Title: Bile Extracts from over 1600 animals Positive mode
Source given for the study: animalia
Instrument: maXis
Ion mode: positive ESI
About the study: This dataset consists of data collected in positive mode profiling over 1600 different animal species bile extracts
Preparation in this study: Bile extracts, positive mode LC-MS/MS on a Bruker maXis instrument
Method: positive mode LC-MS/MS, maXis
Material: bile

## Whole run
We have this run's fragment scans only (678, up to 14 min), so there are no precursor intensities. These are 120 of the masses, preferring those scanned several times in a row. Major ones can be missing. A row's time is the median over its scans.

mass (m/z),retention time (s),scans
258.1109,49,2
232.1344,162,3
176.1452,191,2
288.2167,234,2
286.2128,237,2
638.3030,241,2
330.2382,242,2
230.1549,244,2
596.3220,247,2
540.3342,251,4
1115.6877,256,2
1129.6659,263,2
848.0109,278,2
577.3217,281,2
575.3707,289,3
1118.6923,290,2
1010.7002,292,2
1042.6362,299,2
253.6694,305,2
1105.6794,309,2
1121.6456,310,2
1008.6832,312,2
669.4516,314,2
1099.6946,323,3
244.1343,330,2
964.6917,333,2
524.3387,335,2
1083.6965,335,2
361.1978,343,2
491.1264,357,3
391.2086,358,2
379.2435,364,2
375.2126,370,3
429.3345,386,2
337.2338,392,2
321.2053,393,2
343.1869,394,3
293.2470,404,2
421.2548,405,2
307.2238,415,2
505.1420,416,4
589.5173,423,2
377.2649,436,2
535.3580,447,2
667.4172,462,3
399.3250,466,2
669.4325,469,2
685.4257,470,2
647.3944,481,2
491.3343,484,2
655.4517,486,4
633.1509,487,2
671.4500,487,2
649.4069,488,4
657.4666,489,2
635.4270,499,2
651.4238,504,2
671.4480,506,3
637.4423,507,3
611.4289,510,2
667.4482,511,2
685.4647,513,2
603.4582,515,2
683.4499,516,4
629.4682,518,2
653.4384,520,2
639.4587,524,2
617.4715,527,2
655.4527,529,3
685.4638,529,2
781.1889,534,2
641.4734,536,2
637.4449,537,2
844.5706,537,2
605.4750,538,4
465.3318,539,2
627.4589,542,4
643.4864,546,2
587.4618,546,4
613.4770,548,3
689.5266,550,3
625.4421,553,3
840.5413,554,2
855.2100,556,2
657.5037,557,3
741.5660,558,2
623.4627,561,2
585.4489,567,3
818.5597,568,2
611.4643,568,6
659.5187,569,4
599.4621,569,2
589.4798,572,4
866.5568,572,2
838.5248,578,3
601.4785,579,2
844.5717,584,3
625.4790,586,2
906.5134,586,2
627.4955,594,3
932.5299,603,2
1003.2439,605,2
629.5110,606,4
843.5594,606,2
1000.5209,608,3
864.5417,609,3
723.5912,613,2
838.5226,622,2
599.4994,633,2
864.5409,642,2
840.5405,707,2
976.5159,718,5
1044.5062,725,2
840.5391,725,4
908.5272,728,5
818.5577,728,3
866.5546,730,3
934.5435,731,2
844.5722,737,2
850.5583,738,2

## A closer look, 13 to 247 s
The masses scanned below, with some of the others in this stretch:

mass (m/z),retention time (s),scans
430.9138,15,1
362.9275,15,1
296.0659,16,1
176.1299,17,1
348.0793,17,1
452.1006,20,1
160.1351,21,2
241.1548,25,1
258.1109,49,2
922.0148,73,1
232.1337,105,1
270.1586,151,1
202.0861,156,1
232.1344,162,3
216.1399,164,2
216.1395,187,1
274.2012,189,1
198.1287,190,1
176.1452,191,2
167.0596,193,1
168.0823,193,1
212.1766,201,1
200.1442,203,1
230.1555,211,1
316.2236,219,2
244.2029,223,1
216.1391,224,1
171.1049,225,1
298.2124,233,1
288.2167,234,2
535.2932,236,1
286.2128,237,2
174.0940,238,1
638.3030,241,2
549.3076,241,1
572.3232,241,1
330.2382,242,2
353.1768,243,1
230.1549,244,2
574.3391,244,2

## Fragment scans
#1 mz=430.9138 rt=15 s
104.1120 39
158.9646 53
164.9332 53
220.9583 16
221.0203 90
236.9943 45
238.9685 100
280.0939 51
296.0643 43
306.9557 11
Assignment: Likely salt cluster ion. A better scan would help confirm this. (p = 0.93)

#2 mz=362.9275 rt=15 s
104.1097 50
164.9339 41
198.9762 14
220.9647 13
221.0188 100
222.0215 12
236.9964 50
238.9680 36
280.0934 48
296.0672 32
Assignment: Likely salt cluster ion. A better scan would help confirm this. (p = 0.58)

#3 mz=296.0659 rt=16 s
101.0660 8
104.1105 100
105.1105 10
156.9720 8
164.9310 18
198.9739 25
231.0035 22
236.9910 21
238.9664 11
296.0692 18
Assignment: Tentative composition C8H20KNO6P+. A better scan would help confirm this. Some main peaks are unassigned, so the spectrum may be mixed.

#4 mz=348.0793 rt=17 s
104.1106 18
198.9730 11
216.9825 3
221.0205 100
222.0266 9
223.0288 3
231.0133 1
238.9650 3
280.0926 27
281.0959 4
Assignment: Tentative formulas, best first: C10H24NO6P2S+, score 0.14. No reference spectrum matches.

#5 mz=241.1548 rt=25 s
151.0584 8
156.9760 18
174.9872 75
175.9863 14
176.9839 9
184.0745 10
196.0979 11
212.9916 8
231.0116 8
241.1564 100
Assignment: The ion is C12H21N2O3+. A better scan would help confirm this. Some main peaks are unassigned, so the spectrum may be mixed.

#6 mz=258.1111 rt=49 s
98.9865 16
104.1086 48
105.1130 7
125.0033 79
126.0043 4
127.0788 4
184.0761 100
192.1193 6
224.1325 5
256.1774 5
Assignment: The ion is C8H21NO6P+. A better scan would help confirm this. Some main peaks are unassigned, so the spectrum may be mixed.

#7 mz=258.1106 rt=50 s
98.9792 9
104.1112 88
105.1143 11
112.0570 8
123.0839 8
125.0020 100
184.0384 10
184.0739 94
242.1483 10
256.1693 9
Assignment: The ion is C8H21NO6P+. (p = 0.92). Class: Glycerophospholipids. A better scan would help confirm this.
Assigned peaks: 184.0739 C5H15NO4P+ (loss of C3H6O2); 184.0384 C4H11NO5P+ (loss of C4H10O)

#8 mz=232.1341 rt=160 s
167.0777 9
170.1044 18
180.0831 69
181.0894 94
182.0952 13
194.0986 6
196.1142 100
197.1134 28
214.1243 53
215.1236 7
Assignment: Mass differences fit H2O to 214.1243, 2 H2O to 196.1142. Formula: undetermined. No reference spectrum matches.

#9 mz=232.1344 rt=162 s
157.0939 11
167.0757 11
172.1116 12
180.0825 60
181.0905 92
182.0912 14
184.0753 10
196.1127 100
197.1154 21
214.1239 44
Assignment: Mass differences fit H2O to 214.1239, 2 H2O to 196.1127. Formula: undetermined. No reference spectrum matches.

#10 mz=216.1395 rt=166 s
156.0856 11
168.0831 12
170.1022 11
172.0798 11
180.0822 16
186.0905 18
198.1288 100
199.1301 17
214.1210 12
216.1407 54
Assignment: Mass differences fit H2O to 198.1288. Tentative formulas, best first: C14H18NO+, score 0.81. Top candidate: [M+H]+ of C14H17NO. Under C14H18NO+: assigned product ions: 198.1288 C14H16N+, 186.0905 C12H12NO+. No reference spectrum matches.

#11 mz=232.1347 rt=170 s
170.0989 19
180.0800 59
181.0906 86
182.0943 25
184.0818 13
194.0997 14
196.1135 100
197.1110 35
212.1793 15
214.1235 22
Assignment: Mass differences fit H2O to 214.1235, 2 H2O to 196.1135. Formula: undetermined. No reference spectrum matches.

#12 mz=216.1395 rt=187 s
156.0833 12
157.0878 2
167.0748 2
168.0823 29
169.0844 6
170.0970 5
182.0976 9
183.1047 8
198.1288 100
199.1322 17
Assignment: Ion C14H18NO+, likely [M+H]+ of C14H17NO; structure open. (p = 0.94).
Assigned peaks: 198.1288 C14H16N+ (loss of H2O); 182.0976 C13H12N+; 170.0970 C12H12N+ (loss of C2H6O)

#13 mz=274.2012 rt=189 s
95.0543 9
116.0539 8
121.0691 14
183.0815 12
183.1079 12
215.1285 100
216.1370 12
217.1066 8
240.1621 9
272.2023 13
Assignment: Mass differences fit C3H9N to 215.1285. Tentative formulas, best first: C14H28NO4+, score 0.13. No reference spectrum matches.

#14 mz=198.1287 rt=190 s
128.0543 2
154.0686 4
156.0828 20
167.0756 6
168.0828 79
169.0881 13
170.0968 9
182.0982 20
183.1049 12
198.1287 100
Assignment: Mass differences fit C2H4 to 170.0968, C3H6 to 156.0828. Small ions: 170.0968 C12H12N+. Tentative formulas, best first: C11H20NS+, score 0.12. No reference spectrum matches.

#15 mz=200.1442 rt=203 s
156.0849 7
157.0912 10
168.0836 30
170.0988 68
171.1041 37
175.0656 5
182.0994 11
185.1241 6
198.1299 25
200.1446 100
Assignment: The ion is C14H18N+. A better scan would help confirm this. Some main peaks are unassigned, so the spectrum may be mixed.

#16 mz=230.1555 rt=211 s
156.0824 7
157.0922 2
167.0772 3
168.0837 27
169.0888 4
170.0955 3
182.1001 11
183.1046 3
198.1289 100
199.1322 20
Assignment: Mass differences fit CH4O to 198.1289. Tentative formulas, best first: C12H24NOS+, score 0.53; C15H20NO+, score 0.47. Top candidate: [M+H]+ of C12H23NOS. Under C12H24NOS+: assigned product ions: 198.1289 C11H20NS+, 182.1001 C10H16NS+, 168.0837 C9H14NS+, 156.0824 C8H14NS+. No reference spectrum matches.

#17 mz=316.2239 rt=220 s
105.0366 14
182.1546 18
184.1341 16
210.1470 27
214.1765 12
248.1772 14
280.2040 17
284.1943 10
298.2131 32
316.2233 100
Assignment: Mass differences fit H2O to 298.2131, 2 H2O to 280.2040. Tentative formulas, best first: C20H30NO2+, score 0.79. Top candidate: [M+H]+ of C20H29NO2. Under C20H30NO2+: peaks explained: 298.2131 C20H28NO+, 280.2040 C20H26N+, 210.1470 C12H20NO2+, 184.1341 C10H18NO2+, 182.1546 C11H20NO+. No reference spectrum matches.

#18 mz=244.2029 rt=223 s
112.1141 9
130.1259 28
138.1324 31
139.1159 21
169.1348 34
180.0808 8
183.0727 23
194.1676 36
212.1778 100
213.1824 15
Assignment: Mass differences fit CH4O to 212.1778. Small ions: 169.1348 C9H17N2O+. Formula: undetermined. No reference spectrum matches.

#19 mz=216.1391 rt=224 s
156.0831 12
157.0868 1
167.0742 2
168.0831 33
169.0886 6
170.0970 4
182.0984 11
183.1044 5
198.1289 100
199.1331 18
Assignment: Ion C14H18NO+, likely [M+H]+ of C14H17NO; structure open. (p = 0.94).
Assigned peaks: 198.1289 C14H16N+ (loss of H2O); 170.0970 C12H12N+ (loss of C2H6O)

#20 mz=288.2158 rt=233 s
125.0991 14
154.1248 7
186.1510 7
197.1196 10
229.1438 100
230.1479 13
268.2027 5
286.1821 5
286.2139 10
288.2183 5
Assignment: Mass differences fit C3H9N to 229.1438. Tentative formulas, best first: C15H30NO4+, score 0.27. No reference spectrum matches.

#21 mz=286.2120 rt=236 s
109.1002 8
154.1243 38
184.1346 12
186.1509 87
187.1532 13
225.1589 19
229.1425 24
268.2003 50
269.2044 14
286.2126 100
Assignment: Tentative composition C14H28N3O3+. Another ion of the same compound would help confirm this.

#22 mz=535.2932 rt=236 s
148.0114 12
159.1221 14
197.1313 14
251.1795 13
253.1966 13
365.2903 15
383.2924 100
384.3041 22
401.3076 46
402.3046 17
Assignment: Ion C26H47O9S+, likely [M+H]+ of C26H46O9S; structure open. (p = 0.78). Class: Steroids and steroid derivatives.
Possible structures for C26H46O9S [M+H]+ (probability): CC(CCC(O)C(CO)OS(=O)(=O)O)C1CCC2C3C(O)CC4CC(O)CCC4(C)C3CC(O)C12C: 0.38; something else: 0.62
Assigned peaks: 401.3076 C23H45O3S+ (loss of C3H2O6); 365.2903 C19H41O6+ (loss of C7H6O3S); 251.1795 C19H23+; 197.1313 C15H17+

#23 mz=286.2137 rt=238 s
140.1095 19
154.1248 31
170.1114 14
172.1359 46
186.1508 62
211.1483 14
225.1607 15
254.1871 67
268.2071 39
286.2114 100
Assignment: Mass differences fit CH4O to 254.1871. Formula: undetermined. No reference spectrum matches.

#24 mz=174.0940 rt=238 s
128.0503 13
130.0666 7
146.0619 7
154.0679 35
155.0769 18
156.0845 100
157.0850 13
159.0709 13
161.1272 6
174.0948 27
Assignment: Ion C8H16NOS+, likely [M+H]+ of C8H15NOS; structure open. (p = 0.83).
Assigned peaks: 174.0948 precursor; 156.0845 C8H14NS+ (loss of H2O); 146.0619 C6H12NOS+ (loss of C2H4)

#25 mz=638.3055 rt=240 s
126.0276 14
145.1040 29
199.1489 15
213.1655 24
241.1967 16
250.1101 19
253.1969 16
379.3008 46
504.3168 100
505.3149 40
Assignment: Tentative composition C38H44N3O4S+. A better scan would help confirm this.

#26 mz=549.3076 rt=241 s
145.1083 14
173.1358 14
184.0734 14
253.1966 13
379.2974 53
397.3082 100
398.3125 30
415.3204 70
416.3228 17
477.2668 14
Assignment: Ion C27H49O9S+, likely [M+H]+ of C27H48O9S; structure open. Some main peaks are unassigned, so the spectrum may be mixed.

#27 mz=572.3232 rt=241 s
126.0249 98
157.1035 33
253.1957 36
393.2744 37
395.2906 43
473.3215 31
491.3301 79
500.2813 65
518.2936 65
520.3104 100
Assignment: The ion is C29H50NO8S+. (p = 0.93). Class: Steroids and steroid derivatives.
Assigned peaks: 518.2936 C29H44NO5S+ (loss of 3 H2O); 500.2813 C29H42NO4S+; 473.3215 C29H45O5+; 395.2906 C27H39O2+; 393.2744 C27H37O2+; 157.1035 C9H17S+

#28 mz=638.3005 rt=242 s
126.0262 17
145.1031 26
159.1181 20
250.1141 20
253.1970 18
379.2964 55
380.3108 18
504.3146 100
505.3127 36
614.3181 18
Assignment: Tentative composition C29H52NO10S2+. (p = 0.59).
Assigned peaks: 379.2964 C27H39O+; 159.1181 C12H15+; 145.1031 C8H17S+

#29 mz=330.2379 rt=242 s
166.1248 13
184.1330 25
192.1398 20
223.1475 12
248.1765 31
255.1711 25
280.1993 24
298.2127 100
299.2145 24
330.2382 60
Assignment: Mass differences fit CH4O to 298.2127. Tentative formulas, best first: C16H32N3O4+, score 0.43. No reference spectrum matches.

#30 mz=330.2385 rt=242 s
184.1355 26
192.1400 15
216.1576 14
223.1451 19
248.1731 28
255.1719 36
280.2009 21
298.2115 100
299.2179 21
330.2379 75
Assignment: Mass differences fit CH4O to 298.2115. Tentative formulas, best first: C16H32N3O4+, score 0.74. Top candidate: [M+H]+ of C16H31N3O4. Under C16H32N3O4+: assigned ions: 298.2115 C15H28N3O3+, 280.2009 C15H26N3O2+, 216.1576 C11H22NO3+. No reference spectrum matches.

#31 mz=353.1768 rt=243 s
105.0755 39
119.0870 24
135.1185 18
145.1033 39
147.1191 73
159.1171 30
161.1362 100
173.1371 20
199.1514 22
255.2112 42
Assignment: The ion is C19H29O4S+. (p = 0.97). Class: Steroids and steroid derivatives.
Assigned peaks: 255.2112 C19H27+ (loss of H2O4S); 199.1514 C12H23S+ (loss of C7H6O4); 173.1371 C10H21S+ (loss of C9H8O4); 161.1362 C9H21S+ (loss of C10H8O4); 159.1171 C12H15+ (loss of C7H14O4S); 147.1191 C8H19S+; 145.1033 C8H17S+

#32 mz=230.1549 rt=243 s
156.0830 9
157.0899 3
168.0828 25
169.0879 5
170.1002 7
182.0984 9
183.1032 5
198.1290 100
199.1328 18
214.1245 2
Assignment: Mass differences fit CH4O to 198.1290. Tentative formulas, best first: C15H20NO+, score 0.56; C12H24NOS+, score 0.30. Top candidate: [M+H]+ of C15H19NO. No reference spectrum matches.

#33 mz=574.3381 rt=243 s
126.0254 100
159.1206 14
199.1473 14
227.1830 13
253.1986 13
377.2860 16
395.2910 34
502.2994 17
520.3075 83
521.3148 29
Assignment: Ion C29H52NO8S+, likely [M+H]+ of C29H51NO8S; structure open. (p = 0.78). Class: Steroids and steroid derivatives.
Assigned peaks: 521.3148 C26H49O8S+ (loss of C3H3N); 520.3075 C29H46NO5S+ (loss of 3 H2O); 502.2994 C29H44NO4S+; 395.2910 C27H39O2+; 253.1986 C16H29S+; 227.1830 C14H27S+; 199.1473 C15H19+; 159.1206 C9H19S+

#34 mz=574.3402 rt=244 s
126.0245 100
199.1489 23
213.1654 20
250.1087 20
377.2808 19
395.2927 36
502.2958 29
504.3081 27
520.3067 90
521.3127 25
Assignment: The ion is C29H52NO8S+. (p = 1.00). Class: Steroids and steroid derivatives.
Assigned peaks: 520.3067 C29H46NO5S+ (loss of 3 H2O); 502.2958 C29H44NO4S+; 395.2927 C27H39O2+; 377.2808 C27H37O+; 199.1489 C15H19+

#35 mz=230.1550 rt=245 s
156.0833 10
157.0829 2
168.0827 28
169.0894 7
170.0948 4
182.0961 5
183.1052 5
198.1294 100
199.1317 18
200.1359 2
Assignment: Mass differences fit CH4O to 198.1294. Tentative formulas, best first: C12H24NOS+, score 0.10. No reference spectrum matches.

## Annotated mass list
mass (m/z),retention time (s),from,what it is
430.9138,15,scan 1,probably a salt cluster ion
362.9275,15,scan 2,probably a salt cluster ion
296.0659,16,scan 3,tentatively C8H20KNO6P+ (the spectrum may be mixed)
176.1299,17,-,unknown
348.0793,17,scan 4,unknown
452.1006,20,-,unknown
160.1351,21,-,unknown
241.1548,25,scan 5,probably C12H21N2O3+ (the spectrum may be mixed)
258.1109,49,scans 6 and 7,probably C8H21NO6P+ (the spectrum may be mixed)
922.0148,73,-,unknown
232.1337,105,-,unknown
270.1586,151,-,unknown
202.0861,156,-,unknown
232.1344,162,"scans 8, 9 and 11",unknown
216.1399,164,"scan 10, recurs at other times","unknown (perhaps background, or a peak's tail)"
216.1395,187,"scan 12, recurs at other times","probably C14H17NO [M+H]+ (perhaps background, or a peak's tail)"
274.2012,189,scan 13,unknown
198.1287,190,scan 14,unknown
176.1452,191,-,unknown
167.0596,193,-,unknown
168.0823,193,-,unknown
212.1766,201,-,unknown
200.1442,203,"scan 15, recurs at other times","probably C14H18N+ (the spectrum may be mixed) (perhaps background, or a peak's tail)"
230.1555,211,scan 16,unknown
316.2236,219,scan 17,unknown
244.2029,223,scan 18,unknown
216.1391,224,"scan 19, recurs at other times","probably C14H17NO [M+H]+ (perhaps background, or a peak's tail)"
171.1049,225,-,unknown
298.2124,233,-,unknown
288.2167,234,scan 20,unknown
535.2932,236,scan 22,probably C26H46O9S [M+H]+
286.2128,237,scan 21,tentatively C14H28N3O3+
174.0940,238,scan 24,probably C8H15NOS [M+H]+
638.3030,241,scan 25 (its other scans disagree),tentatively C38H44N3O4S+
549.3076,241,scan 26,probably C27H48O9S [M+H]+ (the spectrum may be mixed)
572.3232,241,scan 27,C29H50NO8S+
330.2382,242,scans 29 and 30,unknown
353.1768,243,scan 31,C19H29O4S+
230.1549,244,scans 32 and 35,unknown
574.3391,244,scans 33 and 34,probably C29H51NO8S [M+H]+